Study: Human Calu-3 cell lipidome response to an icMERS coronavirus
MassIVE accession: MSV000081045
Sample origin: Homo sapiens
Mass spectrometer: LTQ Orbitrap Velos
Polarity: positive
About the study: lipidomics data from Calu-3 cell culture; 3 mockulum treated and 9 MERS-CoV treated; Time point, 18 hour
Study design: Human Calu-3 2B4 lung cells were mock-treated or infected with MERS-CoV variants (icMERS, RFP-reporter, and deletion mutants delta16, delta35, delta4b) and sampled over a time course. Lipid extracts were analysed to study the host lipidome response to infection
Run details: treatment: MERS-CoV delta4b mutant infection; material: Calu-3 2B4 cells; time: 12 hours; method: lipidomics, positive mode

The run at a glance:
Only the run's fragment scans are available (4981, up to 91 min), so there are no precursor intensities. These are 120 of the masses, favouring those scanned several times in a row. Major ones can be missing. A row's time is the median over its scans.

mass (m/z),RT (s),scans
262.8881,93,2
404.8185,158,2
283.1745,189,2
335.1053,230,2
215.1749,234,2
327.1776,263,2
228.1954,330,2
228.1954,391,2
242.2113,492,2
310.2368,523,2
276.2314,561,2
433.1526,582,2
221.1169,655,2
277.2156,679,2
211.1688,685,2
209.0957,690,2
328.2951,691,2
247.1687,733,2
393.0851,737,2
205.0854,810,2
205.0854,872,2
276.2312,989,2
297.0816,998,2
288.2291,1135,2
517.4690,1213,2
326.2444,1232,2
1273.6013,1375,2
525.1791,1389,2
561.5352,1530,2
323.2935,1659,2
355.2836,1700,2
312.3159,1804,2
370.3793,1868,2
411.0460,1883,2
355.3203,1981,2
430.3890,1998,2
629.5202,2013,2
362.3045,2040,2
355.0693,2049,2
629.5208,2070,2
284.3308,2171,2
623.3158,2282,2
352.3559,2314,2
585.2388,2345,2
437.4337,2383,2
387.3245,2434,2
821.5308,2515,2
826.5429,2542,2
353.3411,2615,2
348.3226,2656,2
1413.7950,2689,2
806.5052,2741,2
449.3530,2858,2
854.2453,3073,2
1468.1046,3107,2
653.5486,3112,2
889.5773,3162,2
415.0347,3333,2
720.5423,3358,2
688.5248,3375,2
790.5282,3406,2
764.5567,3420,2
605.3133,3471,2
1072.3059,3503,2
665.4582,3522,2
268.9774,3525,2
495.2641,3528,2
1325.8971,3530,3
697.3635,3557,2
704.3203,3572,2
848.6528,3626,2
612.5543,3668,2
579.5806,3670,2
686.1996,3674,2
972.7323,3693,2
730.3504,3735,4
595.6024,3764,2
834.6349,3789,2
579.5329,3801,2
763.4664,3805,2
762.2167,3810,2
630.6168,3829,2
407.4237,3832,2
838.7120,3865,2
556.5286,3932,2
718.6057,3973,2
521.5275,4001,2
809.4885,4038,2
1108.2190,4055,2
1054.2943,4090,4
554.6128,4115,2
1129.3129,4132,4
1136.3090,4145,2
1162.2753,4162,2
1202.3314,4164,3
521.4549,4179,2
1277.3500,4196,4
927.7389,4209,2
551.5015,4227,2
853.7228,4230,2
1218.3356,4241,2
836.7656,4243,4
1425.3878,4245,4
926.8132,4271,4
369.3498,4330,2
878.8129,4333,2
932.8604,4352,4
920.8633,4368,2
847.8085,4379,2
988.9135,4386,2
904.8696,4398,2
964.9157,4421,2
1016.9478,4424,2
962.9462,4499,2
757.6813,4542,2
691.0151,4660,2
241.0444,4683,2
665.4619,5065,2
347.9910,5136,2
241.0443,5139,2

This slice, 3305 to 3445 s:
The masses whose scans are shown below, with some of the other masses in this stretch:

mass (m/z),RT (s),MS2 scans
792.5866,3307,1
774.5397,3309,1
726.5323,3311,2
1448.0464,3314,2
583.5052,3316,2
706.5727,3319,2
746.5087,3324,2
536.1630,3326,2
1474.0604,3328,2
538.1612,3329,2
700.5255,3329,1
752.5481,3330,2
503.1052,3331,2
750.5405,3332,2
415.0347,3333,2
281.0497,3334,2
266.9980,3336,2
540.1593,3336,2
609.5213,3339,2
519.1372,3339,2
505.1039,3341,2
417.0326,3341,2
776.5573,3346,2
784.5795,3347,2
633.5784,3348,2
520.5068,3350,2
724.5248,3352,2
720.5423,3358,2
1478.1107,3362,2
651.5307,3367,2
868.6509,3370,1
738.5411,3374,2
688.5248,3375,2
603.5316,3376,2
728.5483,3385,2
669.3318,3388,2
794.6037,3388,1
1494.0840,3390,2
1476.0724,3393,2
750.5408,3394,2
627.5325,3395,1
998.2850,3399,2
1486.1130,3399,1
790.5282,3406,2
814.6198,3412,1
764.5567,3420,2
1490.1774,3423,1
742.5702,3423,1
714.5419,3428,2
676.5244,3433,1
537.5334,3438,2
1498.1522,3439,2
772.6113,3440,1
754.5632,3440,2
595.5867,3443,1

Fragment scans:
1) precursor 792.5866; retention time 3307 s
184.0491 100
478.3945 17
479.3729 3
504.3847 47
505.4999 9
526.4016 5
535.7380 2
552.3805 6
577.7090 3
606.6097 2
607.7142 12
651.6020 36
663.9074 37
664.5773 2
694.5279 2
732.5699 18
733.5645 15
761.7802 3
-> A weak lead: PC 38:4, C46H84NO8P, [M+H-H2O]+. This scan alone may not settle the call. (p = 0.66).
Assigned peaks: 505.4999 = C34H65O2+; 526.4016 = C30H57NO4P+; 552.3805 = C31H55NO5P+; 732.5699 = C44H79NO5P+ (loss of C2H4O2)

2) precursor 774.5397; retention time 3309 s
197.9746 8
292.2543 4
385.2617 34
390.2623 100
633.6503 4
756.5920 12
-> Best ion formula, uncertain: C45H77NO7P+. This scan alone may not settle the call.

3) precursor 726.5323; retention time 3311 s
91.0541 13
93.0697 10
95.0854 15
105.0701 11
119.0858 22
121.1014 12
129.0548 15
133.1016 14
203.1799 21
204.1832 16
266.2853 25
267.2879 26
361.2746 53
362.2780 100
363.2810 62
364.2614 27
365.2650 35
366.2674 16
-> Best ion formula, uncertain: C41H75NO7P+. The selected precursor is its M+2 isotope peak. (p = 0.70)

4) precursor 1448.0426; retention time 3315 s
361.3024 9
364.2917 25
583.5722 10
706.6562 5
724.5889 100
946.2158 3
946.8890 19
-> Best ion formula, uncertain: C82H149N2O14P2+. This ion alone may not settle the call. Some main peaks are unassigned, so the spectrum may be mixed.

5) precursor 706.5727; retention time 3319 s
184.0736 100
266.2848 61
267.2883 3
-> Likely the lipid PC O-31:0 (C39H80NO7P, [M+H]+). (p = 0.72).
Assigned peaks: 184.0736 = C5H15NO4P+; 266.2848 = C18H36N+

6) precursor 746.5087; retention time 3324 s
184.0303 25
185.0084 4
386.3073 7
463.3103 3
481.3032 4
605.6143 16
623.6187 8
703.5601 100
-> Best ion formula, uncertain: C41H74NNaO7P+. This scan alone may not settle the call. Some main peaks are unassigned, so the spectrum may be mixed.

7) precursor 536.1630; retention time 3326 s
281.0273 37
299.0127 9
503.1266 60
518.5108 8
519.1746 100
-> Likely siloxane background ion. This scan alone may not settle the call. (p = 0.93)

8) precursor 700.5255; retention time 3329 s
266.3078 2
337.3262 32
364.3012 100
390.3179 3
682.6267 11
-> Composition C39H75NO7P+; not identified further. (p = 0.97). Class: Glycerophospholipids. This scan alone may not settle the call.
Assigned peaks: 364.3012 = C26H38N+

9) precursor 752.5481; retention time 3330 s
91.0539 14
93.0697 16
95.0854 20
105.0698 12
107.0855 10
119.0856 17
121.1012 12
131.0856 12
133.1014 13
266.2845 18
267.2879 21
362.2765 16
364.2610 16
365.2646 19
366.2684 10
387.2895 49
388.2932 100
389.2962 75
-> By mass alone: 133.1014 C10H13+, 131.0856 C10H11+, 121.1012 C9H13+, 119.0856 C9H11+, 107.0855 C8H11+, 105.0698 C8H9+, 95.0854 C7H11+, 93.0697 C7H9+, 91.0539 C7H7+.

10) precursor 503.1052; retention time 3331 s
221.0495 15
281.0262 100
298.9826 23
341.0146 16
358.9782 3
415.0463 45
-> Likely siloxane background ion. This scan alone may not settle the call. (p = 0.93)

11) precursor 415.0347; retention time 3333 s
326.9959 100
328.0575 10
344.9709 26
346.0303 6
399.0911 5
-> Likely inorganic or metal-containing ion. This scan alone may not settle the call. (p = 0.78)

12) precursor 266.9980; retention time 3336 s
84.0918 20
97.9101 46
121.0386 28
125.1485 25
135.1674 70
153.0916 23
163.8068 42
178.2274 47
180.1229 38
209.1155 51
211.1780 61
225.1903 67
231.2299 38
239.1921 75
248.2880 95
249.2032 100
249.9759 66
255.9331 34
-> Likely inorganic or metal-containing ion. This scan alone may not settle the call. (p = 0.78)

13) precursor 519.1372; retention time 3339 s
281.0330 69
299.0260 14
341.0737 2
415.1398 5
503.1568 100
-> Likely siloxane background ion. This scan alone may not settle the call. (p = 0.93)

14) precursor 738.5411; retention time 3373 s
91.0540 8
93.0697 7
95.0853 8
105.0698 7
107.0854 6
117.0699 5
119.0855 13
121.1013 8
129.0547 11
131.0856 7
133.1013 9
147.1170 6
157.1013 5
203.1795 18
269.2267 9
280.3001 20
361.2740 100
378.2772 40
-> Composition C42H77NO7P+; not identified further. (p = 1.00). Class: Glycerophospholipids.
Assigned peaks: 91.0540 = C7H7+; 93.0697 = C7H9+; 95.0853 = C7H11+; 105.0698 = C8H9+; 107.0854 = C8H11+; 117.0699 = C9H9+; 119.0855 = C9H11+; 121.1013 = C9H13+; 129.0547 = C6H9O3+; 131.0856 = C10H11+; 133.1013 = C10H13+; 147.1170 = C11H15+; 157.1013 = C12H13+; 203.1795 = C15H23+; 269.2267 = C20H29+; 280.3001 = C19H38N+; 361.2740 = C23H37O3+; 378.2772 = C19H41NO4P+

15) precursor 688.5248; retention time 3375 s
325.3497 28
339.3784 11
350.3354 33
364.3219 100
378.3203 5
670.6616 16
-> Likely formula C38H74NO7P ([M+H]+, ion C38H75NO7P+). (p = 0.93). Class: Glycerophospholipids. This scan alone may not settle the call.
Assigned peaks: 364.3219 = C23H42NO2+

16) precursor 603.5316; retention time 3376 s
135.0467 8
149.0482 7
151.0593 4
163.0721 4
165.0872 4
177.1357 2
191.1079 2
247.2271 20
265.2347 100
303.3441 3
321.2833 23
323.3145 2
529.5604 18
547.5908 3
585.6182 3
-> Composition C39H71O4+; not identified further. This scan alone may not settle the call. Some main peaks are unassigned, so the spectrum may be mixed.

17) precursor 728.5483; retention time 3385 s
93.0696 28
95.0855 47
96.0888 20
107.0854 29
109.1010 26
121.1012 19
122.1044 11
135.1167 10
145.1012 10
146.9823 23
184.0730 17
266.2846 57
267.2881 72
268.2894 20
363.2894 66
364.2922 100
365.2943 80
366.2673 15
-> By mass alone: 145.1012 C11H13+, 135.1167 C10H15+, 121.1012 C9H13+, 109.1010 C8H13+, 107.0854 C8H11+, 95.0855 C7H11+, 93.0696 C7H9+.

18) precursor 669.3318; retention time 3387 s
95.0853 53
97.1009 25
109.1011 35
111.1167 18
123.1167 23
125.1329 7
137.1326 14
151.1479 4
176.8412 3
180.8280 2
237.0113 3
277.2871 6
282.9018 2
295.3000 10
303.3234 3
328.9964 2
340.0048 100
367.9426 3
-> By mass alone: 137.1326 C10H17+, 125.1329 C9H17+, 123.1167 C9H15+, 111.1167 C8H15+, 109.1011 C8H13+, 97.1009 C7H13+, 95.0853 C7H11+.

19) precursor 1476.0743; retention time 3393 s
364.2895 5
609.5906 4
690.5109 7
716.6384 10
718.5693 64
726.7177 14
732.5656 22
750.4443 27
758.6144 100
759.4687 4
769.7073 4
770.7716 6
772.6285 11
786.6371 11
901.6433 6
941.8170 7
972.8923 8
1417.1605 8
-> Best ion formula, uncertain: C84H153N2O14P2+. This ion alone may not settle the call. Some main peaks are unassigned, so the spectrum may be mixed.

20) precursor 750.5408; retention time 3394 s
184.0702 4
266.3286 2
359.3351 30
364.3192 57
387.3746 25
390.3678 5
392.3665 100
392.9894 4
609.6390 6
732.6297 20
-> Composition C43H77NO7P+; not identified further. (p = 0.98) Class: Glycerophospholipids. This scan alone may not settle the call.

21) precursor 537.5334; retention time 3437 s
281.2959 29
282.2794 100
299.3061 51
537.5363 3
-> Likely N-[2-(hexadecanoylamino)ethyl]hexadecanamide, CCCCCCCCCCCCCCCC(=O)NCCNC(=O)CCCCCCCCCCCCCCC or a close isomer (C34H68N2O2, [M+H]+). (p = 0.73). Class: Fatty Acyls.
Assigned peaks: 281.2959 = C18H37N2+; 282.2794 = C18H36NO+; 299.3061 = C18H39N2O+; 537.5363 = C34H69N2O2+ precursor

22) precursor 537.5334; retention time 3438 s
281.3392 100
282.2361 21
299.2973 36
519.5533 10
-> Best ion formula, uncertain: C34H69N2O2+. This scan alone may not settle the call. Some main peaks are unassigned, so the spectrum may be mixed.

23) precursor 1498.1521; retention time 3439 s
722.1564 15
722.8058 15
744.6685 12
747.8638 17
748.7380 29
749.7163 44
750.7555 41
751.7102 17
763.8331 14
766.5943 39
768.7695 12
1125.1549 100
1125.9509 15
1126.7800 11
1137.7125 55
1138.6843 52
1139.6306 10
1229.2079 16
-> Best ion formula, uncertain: C82H164NO17P2+. The selected precursor is its M+1 isotope peak.

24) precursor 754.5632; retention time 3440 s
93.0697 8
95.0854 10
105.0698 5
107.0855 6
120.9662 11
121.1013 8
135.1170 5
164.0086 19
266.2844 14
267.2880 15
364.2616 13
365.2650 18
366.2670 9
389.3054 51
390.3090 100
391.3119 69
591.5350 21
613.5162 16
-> By mass alone: 135.1170 C10H15+, 121.1013 C9H13+, 107.0855 C8H11+, 105.0698 C8H9+, 95.0854 C7H11+, 93.0697 C7H9+.

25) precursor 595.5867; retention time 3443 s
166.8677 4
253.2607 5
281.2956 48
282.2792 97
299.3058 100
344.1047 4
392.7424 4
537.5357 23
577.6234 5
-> Candidate ion formulas, none certain: C36H75N4O2+, score 0.50. Top candidate: [M+H]+ of C36H74N4O2. If C36H75N4O2+: assigned ions: 537.5357 C34H69N2O2+, 299.3058 C18H39N2O+, 282.2792 C18H36NO+, 281.2956 C18H37N2+.

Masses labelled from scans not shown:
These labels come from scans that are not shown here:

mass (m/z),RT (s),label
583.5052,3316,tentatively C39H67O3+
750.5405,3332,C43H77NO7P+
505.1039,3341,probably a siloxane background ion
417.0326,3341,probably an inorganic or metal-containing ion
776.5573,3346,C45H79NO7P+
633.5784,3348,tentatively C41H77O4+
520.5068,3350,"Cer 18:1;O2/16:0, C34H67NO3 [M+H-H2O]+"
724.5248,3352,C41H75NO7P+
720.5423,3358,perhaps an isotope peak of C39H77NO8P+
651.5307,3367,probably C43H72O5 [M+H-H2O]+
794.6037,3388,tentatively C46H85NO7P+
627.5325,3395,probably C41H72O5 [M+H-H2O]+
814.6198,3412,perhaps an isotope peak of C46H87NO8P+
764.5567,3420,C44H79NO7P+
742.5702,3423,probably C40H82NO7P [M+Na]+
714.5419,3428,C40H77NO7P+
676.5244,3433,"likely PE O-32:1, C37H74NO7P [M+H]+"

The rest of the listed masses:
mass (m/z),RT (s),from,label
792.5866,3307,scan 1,"tentatively PC 38:4, C46H84NO8P [M+H-H2O]+"
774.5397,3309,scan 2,tentatively C45H77NO7P+
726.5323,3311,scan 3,perhaps an isotope peak of C41H75NO7P+
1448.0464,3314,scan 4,tentatively C82H149N2O14P2+ (the spectrum may be mixed)
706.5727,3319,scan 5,"likely PC O-31:0, C39H80NO7P [M+H]+"
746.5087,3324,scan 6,tentatively C41H74NNaO7P+ (the spectrum may be mixed)
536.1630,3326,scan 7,probably a siloxane background ion
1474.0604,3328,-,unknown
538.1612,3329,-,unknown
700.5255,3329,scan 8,probably C39H75NO7P+
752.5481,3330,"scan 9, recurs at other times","unknown (perhaps background, or a peak's tail)"
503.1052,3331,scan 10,probably a siloxane background ion
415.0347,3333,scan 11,probably an inorganic or metal-containing ion
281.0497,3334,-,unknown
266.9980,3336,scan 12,probably an inorganic or metal-containing ion
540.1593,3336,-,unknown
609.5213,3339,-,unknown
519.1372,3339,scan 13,probably a siloxane background ion
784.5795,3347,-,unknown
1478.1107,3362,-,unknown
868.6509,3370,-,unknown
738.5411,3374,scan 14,C42H77NO7P+
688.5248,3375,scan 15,probably C38H74NO7P [M+H]+
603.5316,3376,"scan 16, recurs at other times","probably C39H71O4+ (the spectrum may be mixed) (perhaps background, or a peak's tail)"
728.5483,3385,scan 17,unknown
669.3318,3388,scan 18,unknown
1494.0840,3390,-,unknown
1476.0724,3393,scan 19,tentatively C84H153N2O14P2+ (the spectrum may be mixed)
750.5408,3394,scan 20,probably C43H77NO7P+
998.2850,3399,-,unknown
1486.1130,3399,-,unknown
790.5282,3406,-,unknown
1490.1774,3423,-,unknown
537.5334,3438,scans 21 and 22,"likely N-[2-(hexadecanoylamino)ethyl]hexadecanamide or an isomer, C34H68N2O2 [M+H]+, usually a lab contaminant"
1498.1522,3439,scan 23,perhaps an isotope peak of C82H164NO17P2+
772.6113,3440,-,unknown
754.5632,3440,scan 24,unknown
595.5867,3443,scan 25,unknown